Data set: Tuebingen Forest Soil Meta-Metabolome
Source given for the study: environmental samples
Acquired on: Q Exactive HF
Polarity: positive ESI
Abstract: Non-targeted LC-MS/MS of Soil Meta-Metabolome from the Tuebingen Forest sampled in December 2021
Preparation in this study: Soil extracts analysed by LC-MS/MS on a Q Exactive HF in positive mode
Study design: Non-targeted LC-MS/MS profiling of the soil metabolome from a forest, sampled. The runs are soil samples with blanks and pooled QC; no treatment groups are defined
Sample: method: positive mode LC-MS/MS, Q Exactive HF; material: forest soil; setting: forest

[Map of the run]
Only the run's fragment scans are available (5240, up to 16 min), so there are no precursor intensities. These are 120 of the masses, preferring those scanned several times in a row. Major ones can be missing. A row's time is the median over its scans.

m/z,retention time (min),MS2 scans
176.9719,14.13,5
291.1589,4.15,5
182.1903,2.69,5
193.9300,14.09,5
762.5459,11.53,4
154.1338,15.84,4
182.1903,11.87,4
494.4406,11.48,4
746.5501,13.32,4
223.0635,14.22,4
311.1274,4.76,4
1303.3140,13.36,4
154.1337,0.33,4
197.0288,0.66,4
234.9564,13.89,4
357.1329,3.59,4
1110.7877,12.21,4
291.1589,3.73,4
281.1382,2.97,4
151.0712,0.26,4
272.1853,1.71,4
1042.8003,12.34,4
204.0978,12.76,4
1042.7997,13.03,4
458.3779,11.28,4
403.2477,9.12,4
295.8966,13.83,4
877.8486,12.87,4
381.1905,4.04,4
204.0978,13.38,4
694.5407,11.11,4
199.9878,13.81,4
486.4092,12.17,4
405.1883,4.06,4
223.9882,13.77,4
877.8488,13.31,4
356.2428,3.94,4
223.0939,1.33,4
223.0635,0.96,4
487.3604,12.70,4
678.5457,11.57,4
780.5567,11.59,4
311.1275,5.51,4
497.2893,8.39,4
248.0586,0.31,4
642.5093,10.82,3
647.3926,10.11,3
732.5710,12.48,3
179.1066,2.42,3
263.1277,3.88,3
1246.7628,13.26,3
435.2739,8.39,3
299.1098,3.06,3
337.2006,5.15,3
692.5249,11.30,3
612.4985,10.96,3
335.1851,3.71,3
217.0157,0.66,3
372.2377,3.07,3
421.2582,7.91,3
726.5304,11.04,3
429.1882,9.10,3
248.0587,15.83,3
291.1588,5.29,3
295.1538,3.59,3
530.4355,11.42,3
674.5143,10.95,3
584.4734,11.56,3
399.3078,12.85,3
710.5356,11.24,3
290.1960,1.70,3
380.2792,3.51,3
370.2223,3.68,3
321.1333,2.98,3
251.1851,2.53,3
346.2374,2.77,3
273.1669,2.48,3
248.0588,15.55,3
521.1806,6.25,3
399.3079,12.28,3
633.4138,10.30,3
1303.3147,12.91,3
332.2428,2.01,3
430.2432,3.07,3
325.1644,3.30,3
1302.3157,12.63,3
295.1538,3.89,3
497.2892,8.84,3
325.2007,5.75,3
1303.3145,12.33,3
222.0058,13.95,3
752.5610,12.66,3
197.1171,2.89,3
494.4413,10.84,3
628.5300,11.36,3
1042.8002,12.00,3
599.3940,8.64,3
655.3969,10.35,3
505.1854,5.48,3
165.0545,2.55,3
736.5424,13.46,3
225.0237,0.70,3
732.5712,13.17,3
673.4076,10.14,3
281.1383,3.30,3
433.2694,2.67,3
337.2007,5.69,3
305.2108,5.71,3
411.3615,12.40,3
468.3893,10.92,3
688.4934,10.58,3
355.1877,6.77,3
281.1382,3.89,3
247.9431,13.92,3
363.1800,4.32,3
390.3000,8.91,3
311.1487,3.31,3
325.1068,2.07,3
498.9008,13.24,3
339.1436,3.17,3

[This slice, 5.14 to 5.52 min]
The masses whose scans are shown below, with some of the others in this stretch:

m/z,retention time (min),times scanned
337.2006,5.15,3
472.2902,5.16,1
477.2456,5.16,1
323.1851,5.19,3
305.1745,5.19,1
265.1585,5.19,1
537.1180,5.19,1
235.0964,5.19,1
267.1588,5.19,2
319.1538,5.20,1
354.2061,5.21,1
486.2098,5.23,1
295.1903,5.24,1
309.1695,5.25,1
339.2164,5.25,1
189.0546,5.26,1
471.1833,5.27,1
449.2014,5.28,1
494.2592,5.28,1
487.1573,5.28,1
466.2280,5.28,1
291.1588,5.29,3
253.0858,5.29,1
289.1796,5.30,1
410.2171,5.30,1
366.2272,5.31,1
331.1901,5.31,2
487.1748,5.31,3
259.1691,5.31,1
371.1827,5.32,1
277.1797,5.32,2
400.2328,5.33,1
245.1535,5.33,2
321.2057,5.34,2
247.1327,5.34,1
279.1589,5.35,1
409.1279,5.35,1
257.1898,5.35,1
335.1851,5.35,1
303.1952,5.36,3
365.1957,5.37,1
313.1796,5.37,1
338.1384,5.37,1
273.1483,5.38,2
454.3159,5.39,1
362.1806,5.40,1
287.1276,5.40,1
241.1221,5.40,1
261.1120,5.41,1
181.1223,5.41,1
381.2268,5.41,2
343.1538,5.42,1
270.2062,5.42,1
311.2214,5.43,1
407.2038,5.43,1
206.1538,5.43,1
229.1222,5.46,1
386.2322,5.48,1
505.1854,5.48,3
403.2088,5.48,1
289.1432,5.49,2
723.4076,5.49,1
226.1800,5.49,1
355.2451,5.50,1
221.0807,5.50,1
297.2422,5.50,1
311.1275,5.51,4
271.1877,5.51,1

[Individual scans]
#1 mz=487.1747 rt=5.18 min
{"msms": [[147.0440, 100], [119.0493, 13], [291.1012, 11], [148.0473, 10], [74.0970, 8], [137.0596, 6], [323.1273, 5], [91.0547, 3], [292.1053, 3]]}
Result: Ion C29H27O7+, likely [M+H]+ of C29H26O7; structure open.
Fragment ions: 119.0493 = C8H7O+; 137.0596 = C8H9O2+; 147.0440 = C9H7O2+; 291.1012 = C19H15O3+; 323.1273 = C20H19O4+

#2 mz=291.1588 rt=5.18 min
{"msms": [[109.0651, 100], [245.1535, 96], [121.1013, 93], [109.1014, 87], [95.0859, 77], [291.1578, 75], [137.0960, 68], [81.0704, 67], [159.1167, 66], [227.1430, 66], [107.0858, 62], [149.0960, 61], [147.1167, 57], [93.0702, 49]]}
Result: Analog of 7alpha-Hydroxydehydrocostus lactone (C=C1CCC2(O)C(=C)C(=O)OC2C2C(=C)CCC12); mass difference +44.0262, +C2H4O. That gives C17H22O4 ([M+H]+). The link is tentative.
Fragment ions: 81.0704 = C6H9+; 93.0702 = C7H9+; 95.0859 = C7H11+; 107.0858 = C8H11+; 109.0651 = C7H9O+; 109.1014 = C8H13+; 137.0960 = C9H13O+; 227.1430 = C16H19O+ (loss of CH2O2 + H2O); 245.1535 = C16H21O2+ (loss of CH2O2); 291.1578 = precursor

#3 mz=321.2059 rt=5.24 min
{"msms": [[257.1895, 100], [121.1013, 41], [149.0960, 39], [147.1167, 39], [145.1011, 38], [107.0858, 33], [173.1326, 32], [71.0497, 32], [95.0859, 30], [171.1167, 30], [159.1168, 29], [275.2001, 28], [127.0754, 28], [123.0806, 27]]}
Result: Ion formula C19H29O4+; adduct and structure open.
Fragment ions: 71.0497 = C4H7O+; 95.0859 = C7H11+; 107.0858 = C8H11+; 123.0806 = C8H11O+; 127.0754 = C7H11O2+; 257.1895 = C18H25O+ (loss of CH2O2 + H2O); 275.2001 = C18H27O2+ (loss of CH2O2)

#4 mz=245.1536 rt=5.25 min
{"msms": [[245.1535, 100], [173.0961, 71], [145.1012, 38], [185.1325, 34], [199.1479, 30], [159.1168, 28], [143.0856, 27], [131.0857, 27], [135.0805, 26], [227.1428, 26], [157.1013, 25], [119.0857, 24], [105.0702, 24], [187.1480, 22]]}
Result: Ion formula C16H21O2+; adduct and structure open.
Fragment ions: 105.0702 = C8H9+; 119.0857 = C9H11+; 135.0805 = C9H11O+; 143.0856 = C11H11+; 173.0961 = C12H13O+ (loss of C4H8O); 185.1325 = C14H17+ (loss of C2H4O2); 187.1480 = C14H19+ (loss of C2H2O2); 199.1479 = C15H19+ (loss of CH2O2); 227.1428 = C16H19O+ (loss of H2O); 245.1535 = precursor

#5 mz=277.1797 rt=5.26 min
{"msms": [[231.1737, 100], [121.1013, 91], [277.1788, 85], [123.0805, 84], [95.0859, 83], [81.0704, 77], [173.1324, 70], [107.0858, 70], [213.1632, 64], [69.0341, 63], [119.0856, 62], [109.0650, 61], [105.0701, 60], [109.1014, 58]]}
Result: Ion C17H25O3+, likely [M+H]+ of C17H24O3; structure open.
Fragment ions: 69.0341 = C4H5O+; 81.0704 = C6H9+; 95.0859 = C7H11+; 105.0701 = C8H9+; 107.0858 = C8H11+; 109.0650 = C7H9O+; 109.1014 = C8H13+; 119.0856 = C9H11+; 123.0805 = C8H11O+; 213.1632 = C16H21+ (loss of CH2O2 + H2O); 231.1737 = C16H23O+ (loss of CH2O2); 277.1788 = precursor
Possible structures for C17H24O3 [M+H]+ (probability): 13-Keto-8(14)-Podocarpen-18-oic acid, CC1(C(=O)O)CCCC2(C)C3CCC(=O)C=C3CCC12 (37%); not listed (63%)

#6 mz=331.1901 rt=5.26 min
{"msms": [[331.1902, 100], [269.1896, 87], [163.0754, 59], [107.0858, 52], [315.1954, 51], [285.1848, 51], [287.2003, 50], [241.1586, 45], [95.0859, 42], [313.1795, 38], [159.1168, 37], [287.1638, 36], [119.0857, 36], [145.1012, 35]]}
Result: Ion formula C20H27O4+; adduct and structure open.
Fragment ions: 95.0859 = C7H11+; 107.0858 = C8H11+; 119.0857 = C9H11+; 163.0754 = C10H11O2+; 241.1586 = C17H21O+ (loss of C3H6O3); 269.1896 = C19H25O+ (loss of CH2O3); 285.1848 = C19H25O2+ (loss of CH2O2); 287.1638 = C18H23O3+ (loss of C2H4O); 287.2003 = C19H27O2+ (loss of CO2); 313.1795 = C20H25O3+ (loss of H2O); 331.1902 = precursor

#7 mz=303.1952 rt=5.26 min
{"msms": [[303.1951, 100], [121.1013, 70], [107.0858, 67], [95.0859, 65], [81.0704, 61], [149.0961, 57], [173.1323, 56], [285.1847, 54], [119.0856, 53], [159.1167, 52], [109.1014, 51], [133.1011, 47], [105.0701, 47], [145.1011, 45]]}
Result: Ion formula C19H27O3+; adduct and structure open.
Fragment ions: 81.0704 = C6H9+; 95.0859 = C7H11+; 105.0701 = C8H9+; 107.0858 = C8H11+; 109.1014 = C8H13+; 119.0856 = C9H11+; 285.1847 = C19H25O2+ (loss of H2O); 303.1951 = precursor

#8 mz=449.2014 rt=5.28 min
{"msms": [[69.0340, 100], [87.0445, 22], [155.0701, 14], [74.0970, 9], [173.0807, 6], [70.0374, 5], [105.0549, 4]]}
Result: Likely CC(O)CC(=O)OC(C)CC(=O)OC(C)CC(=O)OC(C)CC(=O)OC(C)CC(=O)O (C20H32O11, [M+H]+). Class: Carboxylic acids and derivatives.
Fragment ions: 69.0340 = C4H5O+; 87.0445 = C4H7O2+; 155.0701 = C8H11O3+; 173.0807 = C8H13O4+
Possible structures for C20H32O11 [M+H]+ (probability): CC(O)CC(=O)OC(C)CC(=O)OC(C)CC(=O)OC(C)CC(=O)OC(C)CC(=O)O (77%); not listed (23%)

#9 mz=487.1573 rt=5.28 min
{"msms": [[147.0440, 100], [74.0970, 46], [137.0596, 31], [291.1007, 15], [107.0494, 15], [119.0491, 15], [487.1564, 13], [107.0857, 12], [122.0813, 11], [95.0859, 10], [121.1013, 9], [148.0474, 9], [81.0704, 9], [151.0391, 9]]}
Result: Elutes with scan 8, and the two masses fit one molecule, C20H32O11, as [M+H]+ there and [M+K]+ here. [M+K]+ of C20H32O11; best candidate, uncertain: CC(O)CC(=O)OC(C)CC(=O)OC(C)CC(=O)OC(C)CC(=O)OC(C)CC(=O)O. Class: Carboxylic acids and derivatives. Another ion of the same compound would help confirm this.
Fragment ions: 81.0704 = C6H9+; 95.0859 = C7H11+; 107.0494 = C7H7O+; 107.0857 = C8H11+; 119.0491 = C8H7O+; 137.0596 = C8H9O2+; 147.0440 = C9H7O2+; 151.0391 = C8H7O3+; 487.1564 = precursor

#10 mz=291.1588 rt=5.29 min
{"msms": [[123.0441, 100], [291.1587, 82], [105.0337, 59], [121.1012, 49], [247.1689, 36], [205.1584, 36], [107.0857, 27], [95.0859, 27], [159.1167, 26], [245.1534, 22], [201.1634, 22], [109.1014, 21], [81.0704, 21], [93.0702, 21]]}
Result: Ion formula C17H23O4+; adduct and structure open.
Fragment ions: 81.0704 = C6H9+; 93.0702 = C7H9+; 95.0859 = C7H11+; 105.0337 = C7H5O+; 107.0857 = C8H11+; 109.1014 = C8H13+; 123.0441 = C7H7O2+; 201.1634 = C15H21+ (loss of C2H2O4); 205.1584 = C14H21O+ (loss of C3H2O3); 245.1534 = C16H21O2+ (loss of CH2O2); 247.1689 = C16H23O2+ (loss of CO2); 291.1587 = precursor

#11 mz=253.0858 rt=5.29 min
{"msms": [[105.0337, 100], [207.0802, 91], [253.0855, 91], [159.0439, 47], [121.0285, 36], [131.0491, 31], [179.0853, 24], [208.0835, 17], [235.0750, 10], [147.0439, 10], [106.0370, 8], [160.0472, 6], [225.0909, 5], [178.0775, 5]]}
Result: Ion formula C16H13O3+; adduct and structure open.
Fragment ions: 105.0337 = C7H5O+; 121.0285 = C7H5O2+; 131.0491 = C9H7O+; 147.0439 = C9H7O2+; 159.0439 = C10H7O2+ (loss of C6H6O); 179.0853 = C14H11+ (loss of C2H2O3); 207.0802 = C15H11O+ (loss of CH2O2); 225.0909 = C15H13O2+ (loss of CO); 235.0750 = C16H11O2+ (loss of H2O); 253.0855 = precursor

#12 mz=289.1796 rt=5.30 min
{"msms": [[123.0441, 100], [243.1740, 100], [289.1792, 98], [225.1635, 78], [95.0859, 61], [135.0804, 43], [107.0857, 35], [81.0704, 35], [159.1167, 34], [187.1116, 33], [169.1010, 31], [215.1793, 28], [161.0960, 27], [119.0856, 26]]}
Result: Ion formula C18H25O3+; adduct and structure open.
Fragment ions: 81.0704 = C6H9+; 95.0859 = C7H11+; 107.0857 = C8H11+; 119.0856 = C9H11+; 123.0441 = C7H7O2+; 135.0804 = C9H11O+; 161.0960 = C11H13O+; 169.1010 = C13H13+; 187.1116 = C13H15O+; 215.1793 = C16H23+ (loss of C2H2O3); 225.1635 = C17H21+ (loss of CH2O2 + H2O); 243.1740 = C17H23O+ (loss of CH2O2); 289.1792 = precursor

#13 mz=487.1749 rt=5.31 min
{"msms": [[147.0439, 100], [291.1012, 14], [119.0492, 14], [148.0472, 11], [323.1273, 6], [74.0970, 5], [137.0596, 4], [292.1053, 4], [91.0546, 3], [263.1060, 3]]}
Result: Ion C29H27O7+, likely [M+H]+ of C29H26O7; structure open.
Fragment ions: 119.0492 = C8H7O+; 137.0596 = C8H9O2+; 147.0439 = C9H7O2+; 291.1012 = C19H15O3+; 323.1273 = C20H19O4+

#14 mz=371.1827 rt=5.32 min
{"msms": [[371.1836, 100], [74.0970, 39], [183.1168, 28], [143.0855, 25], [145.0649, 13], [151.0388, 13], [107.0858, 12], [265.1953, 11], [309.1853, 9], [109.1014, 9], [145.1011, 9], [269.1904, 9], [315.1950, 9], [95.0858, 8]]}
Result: Ion C20H28NaO5+, likely [M+Na]+ of C20H28O5; structure open.
Fragment ions: 95.0858 = C7H11+; 107.0858 = C8H11+; 109.1014 = C8H13+; 143.0855 = C11H11+; 145.0649 = C10H9O+; 151.0388 = C8H7O3+; 183.1168 = C14H15+; 269.1904 = C19H25O+; 371.1836 = precursor

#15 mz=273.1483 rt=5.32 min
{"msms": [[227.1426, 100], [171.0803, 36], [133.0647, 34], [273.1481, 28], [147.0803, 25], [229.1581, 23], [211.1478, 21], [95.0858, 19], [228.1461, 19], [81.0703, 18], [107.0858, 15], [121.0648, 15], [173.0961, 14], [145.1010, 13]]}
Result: Ion formula C17H21O3+; adduct and structure open.
Fragment ions: 81.0703 = C6H9+; 95.0858 = C7H11+; 107.0858 = C8H11+; 121.0648 = C8H9O+; 133.0647 = C9H9O+; 171.0803 = C12H11O+; 173.0961 = C12H13O+; 211.1478 = C16H19+ (loss of CH2O3); 227.1426 = C16H19O+ (loss of CH2O2); 229.1581 = C16H21O+ (loss of CO2); 273.1481 = precursor

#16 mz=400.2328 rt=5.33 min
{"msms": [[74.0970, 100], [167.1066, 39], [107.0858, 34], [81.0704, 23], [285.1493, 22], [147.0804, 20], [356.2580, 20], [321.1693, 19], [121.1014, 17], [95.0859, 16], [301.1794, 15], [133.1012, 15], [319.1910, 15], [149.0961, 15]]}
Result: Ion formula probably C20H34NO7+.
Fragment ions: 74.0970 = C4H12N+; 81.0704 = C6H9+; 95.0859 = C7H11+; 107.0858 = C8H11+; 167.1066 = C10H15O2+; 285.1493 = C18H21O3+; 301.1794 = C19H25O3+; 319.1910 = C19H27O4+; 321.1693 = C18H25O5+

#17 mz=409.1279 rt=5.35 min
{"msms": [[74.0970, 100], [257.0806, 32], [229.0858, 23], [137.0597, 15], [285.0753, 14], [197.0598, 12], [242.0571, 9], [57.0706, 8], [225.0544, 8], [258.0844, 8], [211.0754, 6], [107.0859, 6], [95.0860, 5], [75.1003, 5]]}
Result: Small ions: 137.0597 C8H9O2+, 107.0859 C8H11+, 95.0860 C7H11+.

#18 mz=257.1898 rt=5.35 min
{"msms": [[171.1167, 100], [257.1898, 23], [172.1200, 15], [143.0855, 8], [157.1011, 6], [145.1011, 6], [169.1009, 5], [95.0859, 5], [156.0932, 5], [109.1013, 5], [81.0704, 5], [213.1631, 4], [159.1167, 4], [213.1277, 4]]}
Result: Ion formula C18H25O+; adduct and structure open.
Fragment ions: 81.0704 = C6H9+; 95.0859 = C7H11+; 109.1013 = C8H13+; 143.0855 = C11H11+; 169.1009 = C13H13+ (loss of C5H12O); 213.1277 = C15H17O+ (loss of C3H8); 213.1631 = C16H21+ (loss of C2H4O); 257.1898 = precursor

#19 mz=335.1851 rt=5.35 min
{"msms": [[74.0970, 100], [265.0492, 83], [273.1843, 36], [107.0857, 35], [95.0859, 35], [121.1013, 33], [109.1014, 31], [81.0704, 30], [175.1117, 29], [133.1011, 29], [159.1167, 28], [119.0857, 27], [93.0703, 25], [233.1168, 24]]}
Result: Ion formula C19H27O5+; adduct and structure open.
Fragment ions: 81.0704 = C6H9+; 93.0703 = C7H9+; 95.0859 = C7H11+; 107.0857 = C8H11+; 109.1014 = C8H13+; 119.0857 = C9H11+; 175.1117 = C12H15O+; 233.1168 = C14H17O3+; 273.1843 = C18H25O2+ (loss of CH2O3)

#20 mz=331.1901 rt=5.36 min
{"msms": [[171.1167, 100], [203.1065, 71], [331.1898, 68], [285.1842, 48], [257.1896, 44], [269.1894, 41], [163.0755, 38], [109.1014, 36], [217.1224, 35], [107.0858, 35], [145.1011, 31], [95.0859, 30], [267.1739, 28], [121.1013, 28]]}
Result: Ion formula C20H27O4+; adduct and structure open.
Fragment ions: 95.0859 = C7H11+; 107.0858 = C8H11+; 109.1014 = C8H13+; 163.0755 = C10H11O2+; 203.1065 = C13H15O2+; 217.1224 = C14H17O2+; 257.1896 = C18H25O+ (loss of C2H2O3); 267.1739 = C19H23O+ (loss of CH2O2 + H2O); 269.1894 = C19H25O+ (loss of CH2O3); 285.1842 = C19H25O2+ (loss of CH2O2); 331.1898 = precursor

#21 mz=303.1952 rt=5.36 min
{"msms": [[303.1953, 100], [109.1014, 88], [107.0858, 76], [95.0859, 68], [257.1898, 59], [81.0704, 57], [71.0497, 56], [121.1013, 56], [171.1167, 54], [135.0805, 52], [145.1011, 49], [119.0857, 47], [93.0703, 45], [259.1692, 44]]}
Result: Ion formula C19H27O3+; adduct and structure open.
Fragment ions: 71.0497 = C4H7O+; 81.0704 = C6H9+; 93.0703 = C7H9+; 95.0859 = C7H11+; 107.0858 = C8H11+; 109.1014 = C8H13+; 119.0857 = C9H11+; 135.0805 = C9H11O+; 257.1898 = C18H25O+ (loss of CH2O2); 259.1692 = C17H23O2+ (loss of C2H4O); 303.1953 = precursor

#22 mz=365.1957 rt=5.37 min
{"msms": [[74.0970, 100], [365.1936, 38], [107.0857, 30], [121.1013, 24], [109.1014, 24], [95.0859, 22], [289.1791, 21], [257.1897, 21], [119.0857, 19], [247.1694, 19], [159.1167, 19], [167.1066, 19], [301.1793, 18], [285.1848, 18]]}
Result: Ion C20H29O6+, likely [M+H]+ of C20H28O6; structure open.
Fragment ions: 95.0859 = C7H11+; 107.0857 = C8H11+; 109.1014 = C8H13+; 119.0857 = C9H11+; 167.1066 = C10H15O2+; 247.1694 = C16H23O2+; 257.1897 = C18H25O+; 285.1848 = C19H25O2+ (loss of CH4O4); 289.1791 = C18H25O3+ (loss of C2H4O3); 301.1793 = C19H25O3+ (loss of CH2O2 + H2O); 365.1936 = precursor

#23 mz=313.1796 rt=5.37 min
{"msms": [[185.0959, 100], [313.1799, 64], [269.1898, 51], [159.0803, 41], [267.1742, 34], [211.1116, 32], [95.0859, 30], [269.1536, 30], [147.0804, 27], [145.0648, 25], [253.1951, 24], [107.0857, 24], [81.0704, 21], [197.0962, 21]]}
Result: Ion formula C20H25O3+; adduct and structure open.
Fragment ions: 81.0704 = C6H9+; 95.0859 = C7H11+; 107.0857 = C8H11+; 145.0648 = C10H9O+; 159.0803 = C11H11O+; 185.0959 = C13H13O+; 197.0962 = C14H13O+; 211.1116 = C15H15O+; 267.1742 = C19H23O+ (loss of CH2O2); 269.1536 = C18H21O2+ (loss of C2H4O); 269.1898 = C19H25O+ (loss of CO2); 313.1799 = precursor

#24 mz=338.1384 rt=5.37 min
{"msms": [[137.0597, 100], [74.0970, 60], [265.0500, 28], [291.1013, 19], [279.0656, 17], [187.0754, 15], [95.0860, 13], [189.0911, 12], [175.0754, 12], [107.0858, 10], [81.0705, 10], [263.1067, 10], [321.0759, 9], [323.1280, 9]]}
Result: Losses from the precursor: C3H9N to 279.0656. Small ions: 107.0858 C8H11+, 95.0860 C7H11+.

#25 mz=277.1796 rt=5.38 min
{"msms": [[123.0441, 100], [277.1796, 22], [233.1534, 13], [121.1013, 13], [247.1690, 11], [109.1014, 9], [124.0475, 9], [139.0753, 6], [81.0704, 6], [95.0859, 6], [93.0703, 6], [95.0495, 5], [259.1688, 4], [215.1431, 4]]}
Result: Ion formula C17H25O3+; adduct and structure open.
Fragment ions: 81.0704 = C6H9+; 93.0703 = C7H9+; 95.0495 = C6H7O+; 95.0859 = C7H11+; 109.1014 = C8H13+; 123.0441 = C7H7O2+; 139.0753 = C8H11O2+; 233.1534 = C15H21O2+ (loss of C2H4O); 247.1690 = C16H23O2+ (loss of CH2O); 259.1688 = C17H23O2+ (loss of H2O); 277.1796 = precursor

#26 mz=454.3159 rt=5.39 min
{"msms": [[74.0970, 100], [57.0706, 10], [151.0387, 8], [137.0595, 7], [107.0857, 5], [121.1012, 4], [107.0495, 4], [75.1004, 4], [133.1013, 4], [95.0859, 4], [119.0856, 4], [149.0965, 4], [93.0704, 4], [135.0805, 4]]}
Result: Ion formula C25H44NO6+; adduct and structure open.
Fragment ions: 57.0706 = C4H9+; 95.0859 = C7H11+; 107.0495 = C7H7O+; 107.0857 = C8H11+; 119.0856 = C9H11+; 137.0595 = C8H9O2+; 151.0387 = C8H7O3+

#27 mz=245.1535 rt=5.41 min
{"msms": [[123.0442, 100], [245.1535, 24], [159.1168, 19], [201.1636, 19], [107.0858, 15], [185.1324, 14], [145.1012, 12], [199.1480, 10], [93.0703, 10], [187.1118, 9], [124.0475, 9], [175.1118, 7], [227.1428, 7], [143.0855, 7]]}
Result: Ion formula C16H21O2+; adduct and structure open.
Fragment ions: 93.0703 = C7H9+; 107.0858 = C8H11+; 123.0442 = C7H7O2+; 143.0855 = C11H11+; 175.1118 = C12H15O+ (loss of C4H6O); 185.1324 = C14H17+ (loss of C2H4O2); 187.1118 = C13H15O+ (loss of C3H6O); 199.1480 = C15H19+ (loss of CH2O2); 201.1636 = C15H21+ (loss of CO2); 227.1428 = C16H19O+ (loss of H2O); 245.1535 = precursor

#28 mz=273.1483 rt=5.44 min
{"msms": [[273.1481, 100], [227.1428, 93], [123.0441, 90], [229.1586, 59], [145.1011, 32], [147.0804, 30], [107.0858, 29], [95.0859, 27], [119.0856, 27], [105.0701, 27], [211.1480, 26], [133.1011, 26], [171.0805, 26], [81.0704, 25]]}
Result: Ion formula C17H21O3+; adduct and structure open.
Fragment ions: 81.0704 = C6H9+; 95.0859 = C7H11+; 105.0701 = C8H9+; 107.0858 = C8H11+; 119.0856 = C9H11+; 123.0441 = C7H7O2+; 171.0805 = C12H11O+; 211.1480 = C16H19+ (loss of CH2O3); 227.1428 = C16H19O+ (loss of CH2O2); 229.1586 = C16H21O+ (loss of CO2); 273.1481 = precursor

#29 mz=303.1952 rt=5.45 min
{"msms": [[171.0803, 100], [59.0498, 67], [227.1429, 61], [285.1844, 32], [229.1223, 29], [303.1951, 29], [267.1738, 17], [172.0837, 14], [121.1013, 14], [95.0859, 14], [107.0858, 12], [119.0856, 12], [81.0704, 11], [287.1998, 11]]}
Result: Ion formula C19H27O3+; adduct and structure open.
Fragment ions: 59.0498 = C3H7O+; 81.0704 = C6H9+; 95.0859 = C7H11+; 107.0858 = C8H11+; 119.0856 = C9H11+; 171.0803 = C12H11O+; 227.1429 = C16H19O+ (loss of C3H8O2); 229.1223 = C15H17O2+ (loss of C4H10O); 267.1738 = C19H23O+ (loss of 2 H2O); 285.1844 = C19H25O2+ (loss of H2O); 303.1951 = precursor

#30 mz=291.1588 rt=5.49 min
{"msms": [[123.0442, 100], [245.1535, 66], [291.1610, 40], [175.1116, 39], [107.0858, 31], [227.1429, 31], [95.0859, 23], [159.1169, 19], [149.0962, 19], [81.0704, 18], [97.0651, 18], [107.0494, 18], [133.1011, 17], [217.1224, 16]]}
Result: Ion formula C17H23O4+; adduct and structure open.
Fragment ions: 81.0704 = C6H9+; 95.0859 = C7H11+; 97.0651 = C6H9O+; 107.0494 = C7H7O+; 107.0858 = C8H11+; 123.0442 = C7H7O2+; 175.1116 = C12H15O+; 217.1224 = C14H17O2+ (loss of C3H6O2); 227.1429 = C16H19O+ (loss of CH2O2 + H2O); 245.1535 = C16H21O2+ (loss of CH2O2); 291.1610 = precursor

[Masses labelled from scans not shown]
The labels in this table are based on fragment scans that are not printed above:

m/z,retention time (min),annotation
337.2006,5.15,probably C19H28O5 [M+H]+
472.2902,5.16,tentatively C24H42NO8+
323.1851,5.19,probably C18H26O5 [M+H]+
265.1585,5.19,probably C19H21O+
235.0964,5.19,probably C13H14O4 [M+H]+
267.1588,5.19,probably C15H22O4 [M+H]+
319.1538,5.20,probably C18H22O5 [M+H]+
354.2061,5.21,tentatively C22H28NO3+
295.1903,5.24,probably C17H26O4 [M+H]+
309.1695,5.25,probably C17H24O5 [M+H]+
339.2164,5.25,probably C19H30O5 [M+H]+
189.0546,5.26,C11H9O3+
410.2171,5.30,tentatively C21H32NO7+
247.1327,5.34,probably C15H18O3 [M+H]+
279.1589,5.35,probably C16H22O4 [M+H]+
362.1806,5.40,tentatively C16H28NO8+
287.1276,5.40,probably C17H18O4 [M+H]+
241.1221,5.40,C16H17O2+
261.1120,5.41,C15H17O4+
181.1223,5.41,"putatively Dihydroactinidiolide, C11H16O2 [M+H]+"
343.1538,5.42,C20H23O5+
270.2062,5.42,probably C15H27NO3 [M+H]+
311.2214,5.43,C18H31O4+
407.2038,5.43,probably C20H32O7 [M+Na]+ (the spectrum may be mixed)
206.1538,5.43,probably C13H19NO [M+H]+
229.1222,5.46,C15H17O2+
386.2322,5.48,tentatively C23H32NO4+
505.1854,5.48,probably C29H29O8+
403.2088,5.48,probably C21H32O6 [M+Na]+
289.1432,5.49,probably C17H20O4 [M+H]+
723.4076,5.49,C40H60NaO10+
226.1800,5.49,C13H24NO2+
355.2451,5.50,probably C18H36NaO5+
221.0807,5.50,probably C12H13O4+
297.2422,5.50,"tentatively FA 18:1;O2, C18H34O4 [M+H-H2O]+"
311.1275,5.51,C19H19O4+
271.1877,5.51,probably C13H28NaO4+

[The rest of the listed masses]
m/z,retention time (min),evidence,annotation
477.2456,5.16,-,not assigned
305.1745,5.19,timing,probably [M+H-H2O]+ of the molecule that gives 323.1851 (C18H26O5)
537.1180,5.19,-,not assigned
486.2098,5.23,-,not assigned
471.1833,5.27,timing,probably [M+Na]+ of the molecule that gives 449.2014 (C20H32O11)
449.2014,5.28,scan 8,"likely CC(O)CC(=O)OC(C)CC(=O)OC(C)CC(=O)OC(C)CC(=O)OC(C)CC(=O)O, C20H32O11 [M+H]+"
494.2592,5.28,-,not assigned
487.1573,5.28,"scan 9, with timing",probably [M+K]+ of the molecule that gives 449.2014 (C20H32O11)
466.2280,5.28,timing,probably [M+NH4]+ of the molecule that gives 449.2014 (C20H32O11)
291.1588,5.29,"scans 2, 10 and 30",probably C17H22O4 [M+H]+
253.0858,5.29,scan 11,C16H13O3+
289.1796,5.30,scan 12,C18H25O3+
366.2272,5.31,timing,probably [M+NH4]+ of the molecule that gives 371.1827 (C20H28O5)
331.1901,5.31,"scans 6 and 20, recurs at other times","C20H27O4+ (perhaps background, or a peak's tail)"
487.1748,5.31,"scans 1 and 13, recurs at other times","probably C29H26O7 [M+H]+ (perhaps background, or a peak's tail)"
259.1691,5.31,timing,probably [M+H-2H2O]+ of the molecule that gives 295.1903 (C17H26O4)
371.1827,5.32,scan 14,probably C20H28O5 [M+Na]+
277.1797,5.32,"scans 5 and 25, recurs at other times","probably C17H24O3 [M+H]+ (perhaps background, or a peak's tail)"
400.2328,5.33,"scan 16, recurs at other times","tentatively C20H34NO7+ (perhaps background, or a peak's tail)"
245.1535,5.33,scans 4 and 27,C16H21O2+
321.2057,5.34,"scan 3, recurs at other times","C19H29O4+ (perhaps background, or a peak's tail)"
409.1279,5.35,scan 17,not assigned
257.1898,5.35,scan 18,C18H25O+
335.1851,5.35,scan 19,C19H27O5+
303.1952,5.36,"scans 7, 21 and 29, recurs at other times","C19H27O3+ (perhaps background, or a peak's tail)"
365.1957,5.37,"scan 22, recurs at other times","probably C20H28O6 [M+H]+ (perhaps background, or a peak's tail)"
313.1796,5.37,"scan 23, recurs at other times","C20H25O3+ (perhaps background, or a peak's tail)"
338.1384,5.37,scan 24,not assigned
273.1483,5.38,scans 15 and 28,C17H21O3+
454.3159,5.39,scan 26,C25H44NO6+
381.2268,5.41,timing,probably [M+H]+ of the molecule that gives 403.2088 (C21H32O6)

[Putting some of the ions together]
- At 5.19 min, 2 masses probably come from one molecule, C18H26O5: 323.1851 [M+H]+ and 305.1745 [M+H-H2O]+.
- At 5.24 min, 2 masses probably come from one molecule, C17H26O4: 295.1903 [M+H]+ and 259.1691 [M+H-2H2O]+.
- At 5.28 min, 4 masses probably come from one molecule, likely CC(O)CC(=O)OC(C)CC(=O)OC(C)CC(=O)OC(C)CC(=O)OC(C)CC(=O)O (C20H32O11): 449.2014 [M+H]+, 471.1833 [M+Na]+, 466.2280 [M+NH4]+ and 487.1573 [M+K]+.
- At 5.32 min, 2 masses probably come from one molecule, C20H28O5: 371.1827 [M+Na]+ and 366.2272 [M+NH4]+.
- At 5.48 min, 2 masses probably come from one molecule, C21H32O6: 403.2088 [M+Na]+ and 381.2268 [M+H]+.